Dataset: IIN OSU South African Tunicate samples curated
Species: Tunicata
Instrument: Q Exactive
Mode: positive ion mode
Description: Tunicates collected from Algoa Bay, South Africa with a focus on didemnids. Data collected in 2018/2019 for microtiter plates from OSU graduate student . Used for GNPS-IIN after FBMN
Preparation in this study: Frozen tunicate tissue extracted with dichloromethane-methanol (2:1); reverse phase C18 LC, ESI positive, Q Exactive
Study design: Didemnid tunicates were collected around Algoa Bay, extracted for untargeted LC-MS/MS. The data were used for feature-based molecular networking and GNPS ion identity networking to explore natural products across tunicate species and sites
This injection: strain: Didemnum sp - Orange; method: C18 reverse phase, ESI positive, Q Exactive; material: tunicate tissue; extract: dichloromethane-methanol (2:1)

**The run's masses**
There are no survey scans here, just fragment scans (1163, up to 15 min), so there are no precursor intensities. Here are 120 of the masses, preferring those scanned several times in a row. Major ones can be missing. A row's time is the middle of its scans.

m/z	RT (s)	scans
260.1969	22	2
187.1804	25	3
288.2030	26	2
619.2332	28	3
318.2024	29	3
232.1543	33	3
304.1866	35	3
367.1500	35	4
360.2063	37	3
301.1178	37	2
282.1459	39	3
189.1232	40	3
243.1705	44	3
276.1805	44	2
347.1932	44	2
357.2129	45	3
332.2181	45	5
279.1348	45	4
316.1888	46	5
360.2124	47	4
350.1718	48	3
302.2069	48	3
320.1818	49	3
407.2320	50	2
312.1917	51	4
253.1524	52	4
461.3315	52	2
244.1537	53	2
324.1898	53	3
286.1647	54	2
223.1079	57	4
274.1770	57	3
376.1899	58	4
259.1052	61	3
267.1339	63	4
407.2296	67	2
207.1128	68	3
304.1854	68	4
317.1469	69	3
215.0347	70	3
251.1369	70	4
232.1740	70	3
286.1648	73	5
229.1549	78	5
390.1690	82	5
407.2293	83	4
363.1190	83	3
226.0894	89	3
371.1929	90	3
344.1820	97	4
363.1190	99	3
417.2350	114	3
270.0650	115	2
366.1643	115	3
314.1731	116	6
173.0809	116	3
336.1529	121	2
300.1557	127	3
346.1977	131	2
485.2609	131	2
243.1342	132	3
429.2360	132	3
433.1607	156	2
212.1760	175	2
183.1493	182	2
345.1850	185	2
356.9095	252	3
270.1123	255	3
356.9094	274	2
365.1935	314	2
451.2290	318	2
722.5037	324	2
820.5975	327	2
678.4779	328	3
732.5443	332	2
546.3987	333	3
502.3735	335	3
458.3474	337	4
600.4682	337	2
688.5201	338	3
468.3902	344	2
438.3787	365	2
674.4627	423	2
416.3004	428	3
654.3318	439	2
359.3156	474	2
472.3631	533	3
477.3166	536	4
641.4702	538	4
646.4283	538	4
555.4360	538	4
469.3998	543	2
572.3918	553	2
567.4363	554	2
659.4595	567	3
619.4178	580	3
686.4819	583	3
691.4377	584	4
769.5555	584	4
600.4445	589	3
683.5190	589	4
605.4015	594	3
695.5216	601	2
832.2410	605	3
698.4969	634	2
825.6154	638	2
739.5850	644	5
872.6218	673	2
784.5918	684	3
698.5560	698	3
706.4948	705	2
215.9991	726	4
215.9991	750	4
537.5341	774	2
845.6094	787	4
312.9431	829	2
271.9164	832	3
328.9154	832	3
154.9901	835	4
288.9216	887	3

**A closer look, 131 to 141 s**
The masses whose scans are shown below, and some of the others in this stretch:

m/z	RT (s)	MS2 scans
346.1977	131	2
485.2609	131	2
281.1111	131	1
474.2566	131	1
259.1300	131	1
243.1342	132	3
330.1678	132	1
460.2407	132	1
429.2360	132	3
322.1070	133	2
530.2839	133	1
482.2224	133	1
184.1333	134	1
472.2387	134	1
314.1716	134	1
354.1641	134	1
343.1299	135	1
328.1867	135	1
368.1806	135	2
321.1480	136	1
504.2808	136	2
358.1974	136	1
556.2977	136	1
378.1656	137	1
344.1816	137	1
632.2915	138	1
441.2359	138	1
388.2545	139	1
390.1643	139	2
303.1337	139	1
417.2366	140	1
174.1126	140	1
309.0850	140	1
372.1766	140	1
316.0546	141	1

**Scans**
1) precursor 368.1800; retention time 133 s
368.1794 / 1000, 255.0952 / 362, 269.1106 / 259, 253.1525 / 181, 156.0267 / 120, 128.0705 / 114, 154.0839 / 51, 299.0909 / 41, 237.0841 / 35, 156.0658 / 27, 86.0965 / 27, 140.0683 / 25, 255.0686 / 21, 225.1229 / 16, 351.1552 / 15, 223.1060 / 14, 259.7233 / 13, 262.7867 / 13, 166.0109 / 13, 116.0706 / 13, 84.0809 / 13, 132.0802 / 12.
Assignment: Tentative composition C15H27N3NaO6+. Confidence 0.79.
Annotated peaks:
  368.1794 C15H27N3NaO6+ (precursor)
  269.1106 C10H18N2NaO5+
  255.0952 C9H16N2NaO5+
  253.1525 C11H22N2NaO3+
  237.0841 C9H14N2NaO4+
  225.1229 C11H17N2O3+
  156.0658 C7H10NO3+
  156.0267 C4H7NNaO4+
  154.0839 C6H13NNaO2+
  140.0683 C5H11NNaO2+
  128.0705 C6H10NO2+
  86.0965 C5H12N+
Candidates for C15H27N3O6 [M+Na]+, with the chance of each:
  Asp-Leu-Val, CC(C)CC(NC(=O)C(N)CC(=O)O)C(=O)NC(C(=O)O)C(C)C: 0.07
  CCC(C)C(N)C(=O)N1CC(O)CC1C(=O)NC(C(=O)O)C(C)O (in silico): 0.03
  other: 0.90

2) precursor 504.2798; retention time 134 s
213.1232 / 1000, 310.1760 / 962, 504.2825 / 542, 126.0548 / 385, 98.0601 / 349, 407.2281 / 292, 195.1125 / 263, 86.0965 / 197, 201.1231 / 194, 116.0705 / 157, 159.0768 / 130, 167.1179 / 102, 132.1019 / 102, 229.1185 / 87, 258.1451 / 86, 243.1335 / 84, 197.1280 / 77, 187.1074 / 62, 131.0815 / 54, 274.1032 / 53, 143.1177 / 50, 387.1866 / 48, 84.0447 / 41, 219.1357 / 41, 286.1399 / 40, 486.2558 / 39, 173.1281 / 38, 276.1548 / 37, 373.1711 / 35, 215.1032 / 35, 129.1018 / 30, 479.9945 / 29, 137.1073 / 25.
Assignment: [M+H]+ of C25H37N5O6; a weak lead is O=C(O)C1CCCN1C(=O)C1CCCN1C(=O)C1CCCN1C(=O)C1CCCN1C(=O)C1CCCN1 or something close to it. Confidence 0.52.
Annotated peaks:
  504.2825 C25H38N5O6+ (precursor)
  407.2281 C20H31N4O5+
  310.1760 C15H24N3O4+
  274.1032 C10H16N3O6+
  258.1451 C11H20N3O4+
  243.1335 C11H19N2O4+
  229.1185 C10H17N2O4+
  213.1232 C10H17N2O3+
  201.1231 C9H17N2O3+
  197.1280 C10H17N2O2+
  195.1125 C10H15N2O2+
  187.1074 C8H15N2O3+
  167.1179 C9H15N2O+
  159.0768 C6H11N2O3+
  143.1177 C7H15N2O+
  132.1019 C6H14NO2+
  131.0815 C5H11N2O2+
  126.0548 C6H8NO2+
  116.0705 C5H10NO2+
  98.0601 C5H8NO+
  86.0965 C5H12N+
  84.0447 C4H6NO+
Candidates for C25H37N5O6 [M+H]+, with the chance of each:
  O=C(O)C1CCCN1C(=O)C1CCCN1C(=O)C1CCCN1C(=O)C1CCCN1C(=O)C1CCCN1: 0.42
  other: 0.58

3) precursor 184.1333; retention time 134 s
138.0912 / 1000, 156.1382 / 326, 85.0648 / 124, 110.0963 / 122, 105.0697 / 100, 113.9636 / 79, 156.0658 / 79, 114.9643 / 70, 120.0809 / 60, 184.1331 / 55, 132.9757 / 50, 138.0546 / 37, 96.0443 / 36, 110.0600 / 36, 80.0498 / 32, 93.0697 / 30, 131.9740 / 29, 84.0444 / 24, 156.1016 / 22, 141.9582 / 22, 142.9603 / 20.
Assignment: Likely formula C10H17NO2 ([M+H]+, ion C10H18NO2+). Confidence 0.93.
Annotated peaks:
  184.1331 C10H18NO2+ (precursor)
  156.1382 C9H18NO+
  138.0912 C8H12NO+
  120.0809 C8H10N+
  110.0963 C7H12N+
  105.0697 C8H9+
  85.0648 C5H9O+

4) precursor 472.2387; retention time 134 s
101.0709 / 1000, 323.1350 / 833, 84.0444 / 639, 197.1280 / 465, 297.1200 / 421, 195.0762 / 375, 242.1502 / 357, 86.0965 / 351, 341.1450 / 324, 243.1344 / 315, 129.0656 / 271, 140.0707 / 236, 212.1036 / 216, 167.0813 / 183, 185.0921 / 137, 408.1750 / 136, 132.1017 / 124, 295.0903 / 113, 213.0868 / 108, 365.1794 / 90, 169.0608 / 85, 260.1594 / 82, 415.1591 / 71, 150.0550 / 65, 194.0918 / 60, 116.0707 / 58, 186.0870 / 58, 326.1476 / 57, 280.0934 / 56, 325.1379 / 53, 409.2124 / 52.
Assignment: Tentative composition C20H34N5O8+. Confidence 0.57.
Annotated peaks:
  408.1750 C19H26N3O7+
  341.1450 C14H21N4O6+
  323.1350 C14H19N4O5+
  297.1200 C12H17N4O5+
  295.0903 C11H13N5O5+•
  280.0934 C12H14N3O5+
  260.1594 C11H22N3O4+
  243.1344 C11H19N2O4+
  242.1502 C11H20N3O3+
  213.0868 C9H13N2O4+
  212.1036 C9H14N3O3+
  197.1280 C10H17N2O2+
  195.0762 C9H11N2O3+
  194.0918 C9H12N3O2+
  186.0870 C7H12N3O3+
  185.0921 C8H13N2O3+
  169.0608 C7H9N2O3+
  167.0813 C8H11N2O2+
  150.0550 C8H8NO2+
  140.0707 C7H10NO2+
  132.1017 C6H14NO2+
  129.0656 C5H9N2O2+
  116.0707 C5H10NO2+
  101.0709 C4H9N2O+
  86.0965 C5H12N+
  84.0444 C4H6NO+

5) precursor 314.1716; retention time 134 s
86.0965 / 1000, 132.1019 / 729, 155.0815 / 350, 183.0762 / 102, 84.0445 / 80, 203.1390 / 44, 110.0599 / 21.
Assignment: The ion is C14H24N3O5+. Confidence 0.96.
Annotated peaks:
  203.1390 C9H19N2O3+
  183.0762 C8H11N2O3+
  155.0815 C7H11N2O2+
  132.1019 C6H14NO2+
  86.0965 C5H12N+
  84.0445 C4H6NO+

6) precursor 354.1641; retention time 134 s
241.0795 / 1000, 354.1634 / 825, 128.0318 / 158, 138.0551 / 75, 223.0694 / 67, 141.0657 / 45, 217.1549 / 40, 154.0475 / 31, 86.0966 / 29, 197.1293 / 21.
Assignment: Likely formula C14H25N3O6 ([M+Na]+, ion C14H25N3NaO6+). Confidence 0.95.
Annotated peaks:
  354.1634 C14H25N3NaO6+ (precursor)
  241.0795 C8H14N2NaO5+
  223.0694 C8H12N2NaO4+
  141.0657 C6H9N2O2+
  138.0551 C7H8NO2+
  128.0318 C3H7NNaO3+

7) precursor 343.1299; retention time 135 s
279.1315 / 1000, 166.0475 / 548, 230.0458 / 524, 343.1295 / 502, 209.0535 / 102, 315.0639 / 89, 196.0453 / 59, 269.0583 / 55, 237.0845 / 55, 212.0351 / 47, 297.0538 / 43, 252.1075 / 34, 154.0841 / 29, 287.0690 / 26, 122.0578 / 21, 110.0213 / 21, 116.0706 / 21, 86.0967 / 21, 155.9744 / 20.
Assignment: Likely formula C13H24N2O5S ([M+Na]+, ion C13H24N2NaO5S+). This ion alone may not settle the call. Confidence 0.91.
Annotated peaks:
  343.1295 C13H24N2NaO5S+ (precursor)
  279.1315 C12H20N2NaO4+
  269.0583 C9H14N2NaO4S+
  237.0845 C9H14N2NaO4+
  230.0458 C7H13NNaO4S+
  212.0351 C7H11NNaO3S+
  209.0535 C7H10N2NaO4+
  166.0475 C6H9NNaO3+

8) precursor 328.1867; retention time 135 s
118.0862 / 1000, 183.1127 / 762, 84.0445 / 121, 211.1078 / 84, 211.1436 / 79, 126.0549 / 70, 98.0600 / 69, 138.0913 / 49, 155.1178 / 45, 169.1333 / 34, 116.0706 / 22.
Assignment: Likely formula C15H25N3O5 ([M+H]+, ion C15H26N3O5+). Confidence 0.88.
Annotated peaks:
  211.1436 C11H19N2O2+
  211.1078 C10H15N2O3+
  183.1127 C9H15N2O2+
  155.1178 C8H15N2O+
  138.0913 C8H12NO+
  126.0549 C6H8NO2+
  118.0862 C5H12NO2+
  98.0600 C5H8NO+
  84.0445 C4H6NO+
Candidates, with the chance of each:
  CC(C)C(NC(=O)C(NC(=O)C1CCC(=O)N1)C(C)C)C(=O)O as [M+H]+ (in silico): 0.19
  Glu-Val-Val, CC(C)C(NC(=O)C(NC(=O)C(N)CCC(=O)O)C(C)C)C(=O)O as [M+H-H2O]+: 0.03
  other: 0.78

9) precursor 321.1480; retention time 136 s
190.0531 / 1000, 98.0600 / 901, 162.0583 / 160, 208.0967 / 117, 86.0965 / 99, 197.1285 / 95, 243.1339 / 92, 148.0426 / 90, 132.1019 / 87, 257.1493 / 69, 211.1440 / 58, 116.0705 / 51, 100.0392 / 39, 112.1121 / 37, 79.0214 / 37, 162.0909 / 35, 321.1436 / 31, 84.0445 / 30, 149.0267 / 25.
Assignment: Elutes with scan 7, and together they fit one molecule, C13H24N2O5S, as [M+Na]+ there and [M+H]+ here. So this ion is probably C13H25N2O5S+.
Annotated peaks:
  257.1493 C12H21N2O4+
  243.1339 C11H19N2O4+
  211.1440 C11H19N2O2+
  208.0967 C11H14NO3+
  197.1285 C10H17N2O2+
  190.0531 C7H12NO3S+
  162.0583 C6H12NO2S+
  148.0426 C5H10NO2S+
  132.1019 C6H14NO2+
  116.0705 C5H10NO2+
  98.0600 C5H8NO+
  86.0965 C5H12N+
Candidates for C13H24N2O5S [M+H]+, with the chance of each:
  CCC(C)C(NC(=O)C(CCS(C)=O)NC(C)=O)C(=O)O (in silico): 0.12
  CC(=O)NC(CCS(C)=O)C(=O)NC(CC(C)C)C(=O)O (in silico): 0.10
  other: 0.78

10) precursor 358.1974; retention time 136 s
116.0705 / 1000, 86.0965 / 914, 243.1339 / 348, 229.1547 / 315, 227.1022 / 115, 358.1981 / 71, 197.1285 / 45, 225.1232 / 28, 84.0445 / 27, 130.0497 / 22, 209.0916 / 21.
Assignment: Likely formula C16H27N3O6 ([M+H]+, ion C16H28N3O6+). Confidence 0.93.
Annotated peaks:
  358.1981 C16H28N3O6+ (precursor)
  243.1339 C11H19N2O4+
  229.1547 C11H21N2O3+
  227.1022 C10H15N2O4+
  197.1285 C10H17N2O2+
  116.0705 C5H10NO2+
  86.0965 C5H12N+
Candidates for C16H27N3O6 [M+H]+, with the chance of each:
  CCC(C)C(NC(=O)C(CO)NC(C)=O)C(=O)N1CCCC1C(=O)O (in silico): 0.12
  other: 0.88

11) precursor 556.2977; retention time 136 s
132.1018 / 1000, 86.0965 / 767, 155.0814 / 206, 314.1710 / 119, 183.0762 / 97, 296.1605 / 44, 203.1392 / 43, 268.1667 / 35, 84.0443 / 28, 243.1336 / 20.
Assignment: Tentative composition C25H42N5O9+. Confidence 0.51.
Annotated peaks:
  314.1710 C14H24N3O5+
  296.1605 C14H22N3O4+
  203.1392 C9H19N2O3+
  183.0762 C8H11N2O3+
  155.0814 C7H11N2O2+
  132.1018 C6H14NO2+
  86.0965 C5H12N+

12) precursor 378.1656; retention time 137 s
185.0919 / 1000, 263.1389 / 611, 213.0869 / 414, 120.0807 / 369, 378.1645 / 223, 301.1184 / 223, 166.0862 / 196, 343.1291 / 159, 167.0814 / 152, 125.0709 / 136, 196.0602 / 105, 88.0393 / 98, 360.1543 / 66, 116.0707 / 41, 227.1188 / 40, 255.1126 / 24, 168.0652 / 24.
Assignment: [M+H]+ of C18H23N3O6; a weak lead is Asp-Pro-Phe, NC(CC(=O)O)C(=O)N1CCCC1C(=O)NC(Cc1ccccc1)C(=O)O or something close to it. Confidence 0.54.
Annotated peaks:
  378.1645 C18H24N3O6+ (precursor)
  360.1543 C18H22N3O5+
  343.1291 C18H19N2O5+
  301.1184 C16H17N2O4+
  263.1389 C14H19N2O3+
  213.0869 C9H13N2O4+
  196.0602 C9H10NO4+
  185.0919 C8H13N2O3+
  167.0814 C8H11N2O2+
  166.0862 C9H12NO2+
  125.0709 C6H9N2O+
  120.0807 C8H10N+
  116.0707 C5H10NO2+
  88.0393 C3H6NO2+

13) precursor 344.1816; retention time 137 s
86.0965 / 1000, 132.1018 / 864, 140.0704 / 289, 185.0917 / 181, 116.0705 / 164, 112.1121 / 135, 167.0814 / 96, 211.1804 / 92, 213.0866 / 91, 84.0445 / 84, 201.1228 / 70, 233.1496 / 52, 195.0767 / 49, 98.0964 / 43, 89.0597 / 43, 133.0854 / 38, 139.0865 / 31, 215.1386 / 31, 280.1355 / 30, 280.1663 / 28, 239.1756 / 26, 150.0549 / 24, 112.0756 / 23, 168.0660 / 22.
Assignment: The ion is C15H26N3O6+. Confidence 1.00.
Annotated peaks:
  233.1496 C10H21N2O4+
  213.0866 C9H13N2O4+
  211.1804 C12H23N2O+
  201.1228 C9H17N2O3+
  195.0767 C9H11N2O3+
  185.0917 C8H13N2O3+
  167.0814 C8H11N2O2+
  140.0704 C7H10NO2+
  132.1018 C6H14NO2+
  116.0705 C5H10NO2+
  112.1121 C7H14N+
  98.0964 C6H12N+
  89.0597 C4H9O2+
  86.0965 C5H12N+
  84.0445 C4H6NO+

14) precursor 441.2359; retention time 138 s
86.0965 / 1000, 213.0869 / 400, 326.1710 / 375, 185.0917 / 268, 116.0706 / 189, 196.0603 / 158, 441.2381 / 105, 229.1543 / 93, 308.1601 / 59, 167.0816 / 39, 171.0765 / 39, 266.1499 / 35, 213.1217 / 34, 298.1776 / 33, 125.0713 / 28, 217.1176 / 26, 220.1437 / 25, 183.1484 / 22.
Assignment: Likely formula C20H32N4O7 ([M+H]+, ion C20H33N4O7+). Confidence 0.96. Class: Polypeptides.
Annotated peaks:
  441.2381 C20H33N4O7+ (precursor)
  326.1710 C15H24N3O5+
  308.1601 C15H22N3O4+
  229.1543 C11H21N2O3+
  213.0869 C9H13N2O4+
  196.0603 C9H10NO4+
  185.0917 C8H13N2O3+
  116.0706 C5H10NO2+
  86.0965 C5H12N+
Candidates for C20H32N4O7 [M+H]+, with the chance of each:
  CC(C)CC(NC(=O)C1CCCN1C(=O)C(N)CC(=O)O)C(=O)N1CCCC1C(=O)O (in silico): 0.08
  CCC(C)C(NC(=O)C1CCCN1C(=O)C(N)CC(=O)O)C(=O)N1CCCC1C(=O)O (in silico): 0.07
  other: 0.85

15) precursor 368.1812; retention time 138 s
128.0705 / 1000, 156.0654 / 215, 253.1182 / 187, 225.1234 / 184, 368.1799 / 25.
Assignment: Likely formula C17H25N3O6 ([M+H]+, ion C17H26N3O6+). Confidence 0.98.
Annotated peaks:
  368.1799 C17H26N3O6+ (precursor)
  253.1182 C12H17N2O4+
  225.1234 C11H17N2O3+
  156.0654 C7H10NO3+
  128.0705 C6H10NO2+
Candidates for C17H25N3O6 [M+H]+, with the chance of each:
  COC(=O)N1CCCC1C(=O)N1CCCC1C(=O)N1CCCC1C(=O)O (in silico): 0.17
  other: 0.83

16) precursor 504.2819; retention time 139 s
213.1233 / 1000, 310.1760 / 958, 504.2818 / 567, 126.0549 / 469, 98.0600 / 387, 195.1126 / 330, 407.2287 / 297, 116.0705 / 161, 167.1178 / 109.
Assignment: [M+H]+ of C25H37N5O6; a weak lead is O=C(O)C1CCCN1C(=O)C1CCCN1C(=O)C1CCCN1C(=O)C1CCCN1C(=O)C1CCCN1 or something close to it. Confidence 0.52.
Annotated peaks:
  504.2818 C25H38N5O6+ (precursor)
  407.2287 C20H31N4O5+
  310.1760 C15H24N3O4+
  213.1233 C10H17N2O3+
  195.1126 C10H15N2O2+
  167.1178 C9H15N2O+
  126.0549 C6H8NO2+
  116.0705 C5H10NO2+
  98.0600 C5H8NO+
Candidates for C25H37N5O6 [M+H]+, with the chance of each:
  O=C(O)C1CCCN1C(=O)C1CCCN1C(=O)C1CCCN1C(=O)C1CCCN1C(=O)C1CCCN1: 0.45
  other: 0.55

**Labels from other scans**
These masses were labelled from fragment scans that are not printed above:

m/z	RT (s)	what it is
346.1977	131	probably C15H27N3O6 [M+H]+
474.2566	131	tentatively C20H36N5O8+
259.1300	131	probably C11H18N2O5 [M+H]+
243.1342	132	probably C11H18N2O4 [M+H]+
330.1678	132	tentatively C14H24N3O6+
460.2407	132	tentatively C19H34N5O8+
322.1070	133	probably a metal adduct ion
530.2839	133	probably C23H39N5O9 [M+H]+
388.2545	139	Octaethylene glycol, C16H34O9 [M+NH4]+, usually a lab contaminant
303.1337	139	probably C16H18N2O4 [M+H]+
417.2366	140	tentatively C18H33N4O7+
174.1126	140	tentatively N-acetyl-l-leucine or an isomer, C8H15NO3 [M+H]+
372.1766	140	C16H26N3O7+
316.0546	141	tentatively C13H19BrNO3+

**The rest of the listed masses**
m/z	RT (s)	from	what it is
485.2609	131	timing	probably [2M+H]+ of the molecule that gives 243.1342 (C11H18N2O4)
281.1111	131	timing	probably [M+Na]+ of the molecule that gives 259.1300 (C11H18N2O5)
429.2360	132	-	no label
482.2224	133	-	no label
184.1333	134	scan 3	probably C10H17NO2 [M+H]+
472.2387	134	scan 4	tentatively C20H34N5O8+
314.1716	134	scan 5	C14H24N3O5+
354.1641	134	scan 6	probably C14H25N3O6 [M+Na]+
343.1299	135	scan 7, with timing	probably [M+Na]+ of the molecule that gives 321.1480 (C13H24N2O5S)
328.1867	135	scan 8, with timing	probably [M+H-H2O]+ of the molecule that gives 346.1977 (C15H27N3O6)
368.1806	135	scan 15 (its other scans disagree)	probably C17H25N3O6 [M+H]+
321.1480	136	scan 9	probably C13H24N2O5S [M+H]+
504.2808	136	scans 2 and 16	tentatively O=C(O)C1CCCN1C(=O)C1CCCN1C(=O)C1CCCN1C(=O)C1CCCN1C(=O)C1CCCN1 or an isomer, C25H37N5O6 [M+H]+
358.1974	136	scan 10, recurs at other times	probably C16H27N3O6 [M+H]+ (perhaps background, or a peak's tail)
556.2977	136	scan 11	tentatively C25H42N5O9+
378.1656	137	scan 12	tentatively Asp-Pro-Phe or an isomer, C18H23N3O6 [M+H]+
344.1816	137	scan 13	C15H26N3O6+
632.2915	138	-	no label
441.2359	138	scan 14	probably C20H32N4O7 [M+H]+
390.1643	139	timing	probably [M+Na]+ of the molecule that gives 368.1806 (C17H25N3O6)
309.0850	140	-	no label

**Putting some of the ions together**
- At 131 s, 2 masses probably come from one molecule, C15H27N3O6: 346.1977 [M+H]+ and 328.1867 [M+H-H2O]+.
- At 131 s, 2 masses probably come from one molecule, C11H18N2O5: 259.1300 [M+H]+ and 281.1111 [M+Na]+.
- At 132 s, 2 masses probably come from one molecule, C11H18N2O4: 243.1342 [M+H]+ and 485.2609 [2M+H]+.
- At 135 s, 2 masses probably come from one molecule, C17H25N3O6: 368.1806 [M+H]+ and 390.1643 [M+Na]+.
- At 136 s, 2 masses probably come from one molecule, C13H24N2O5S: 321.1480 [M+H]+ and 343.1299 [M+Na]+.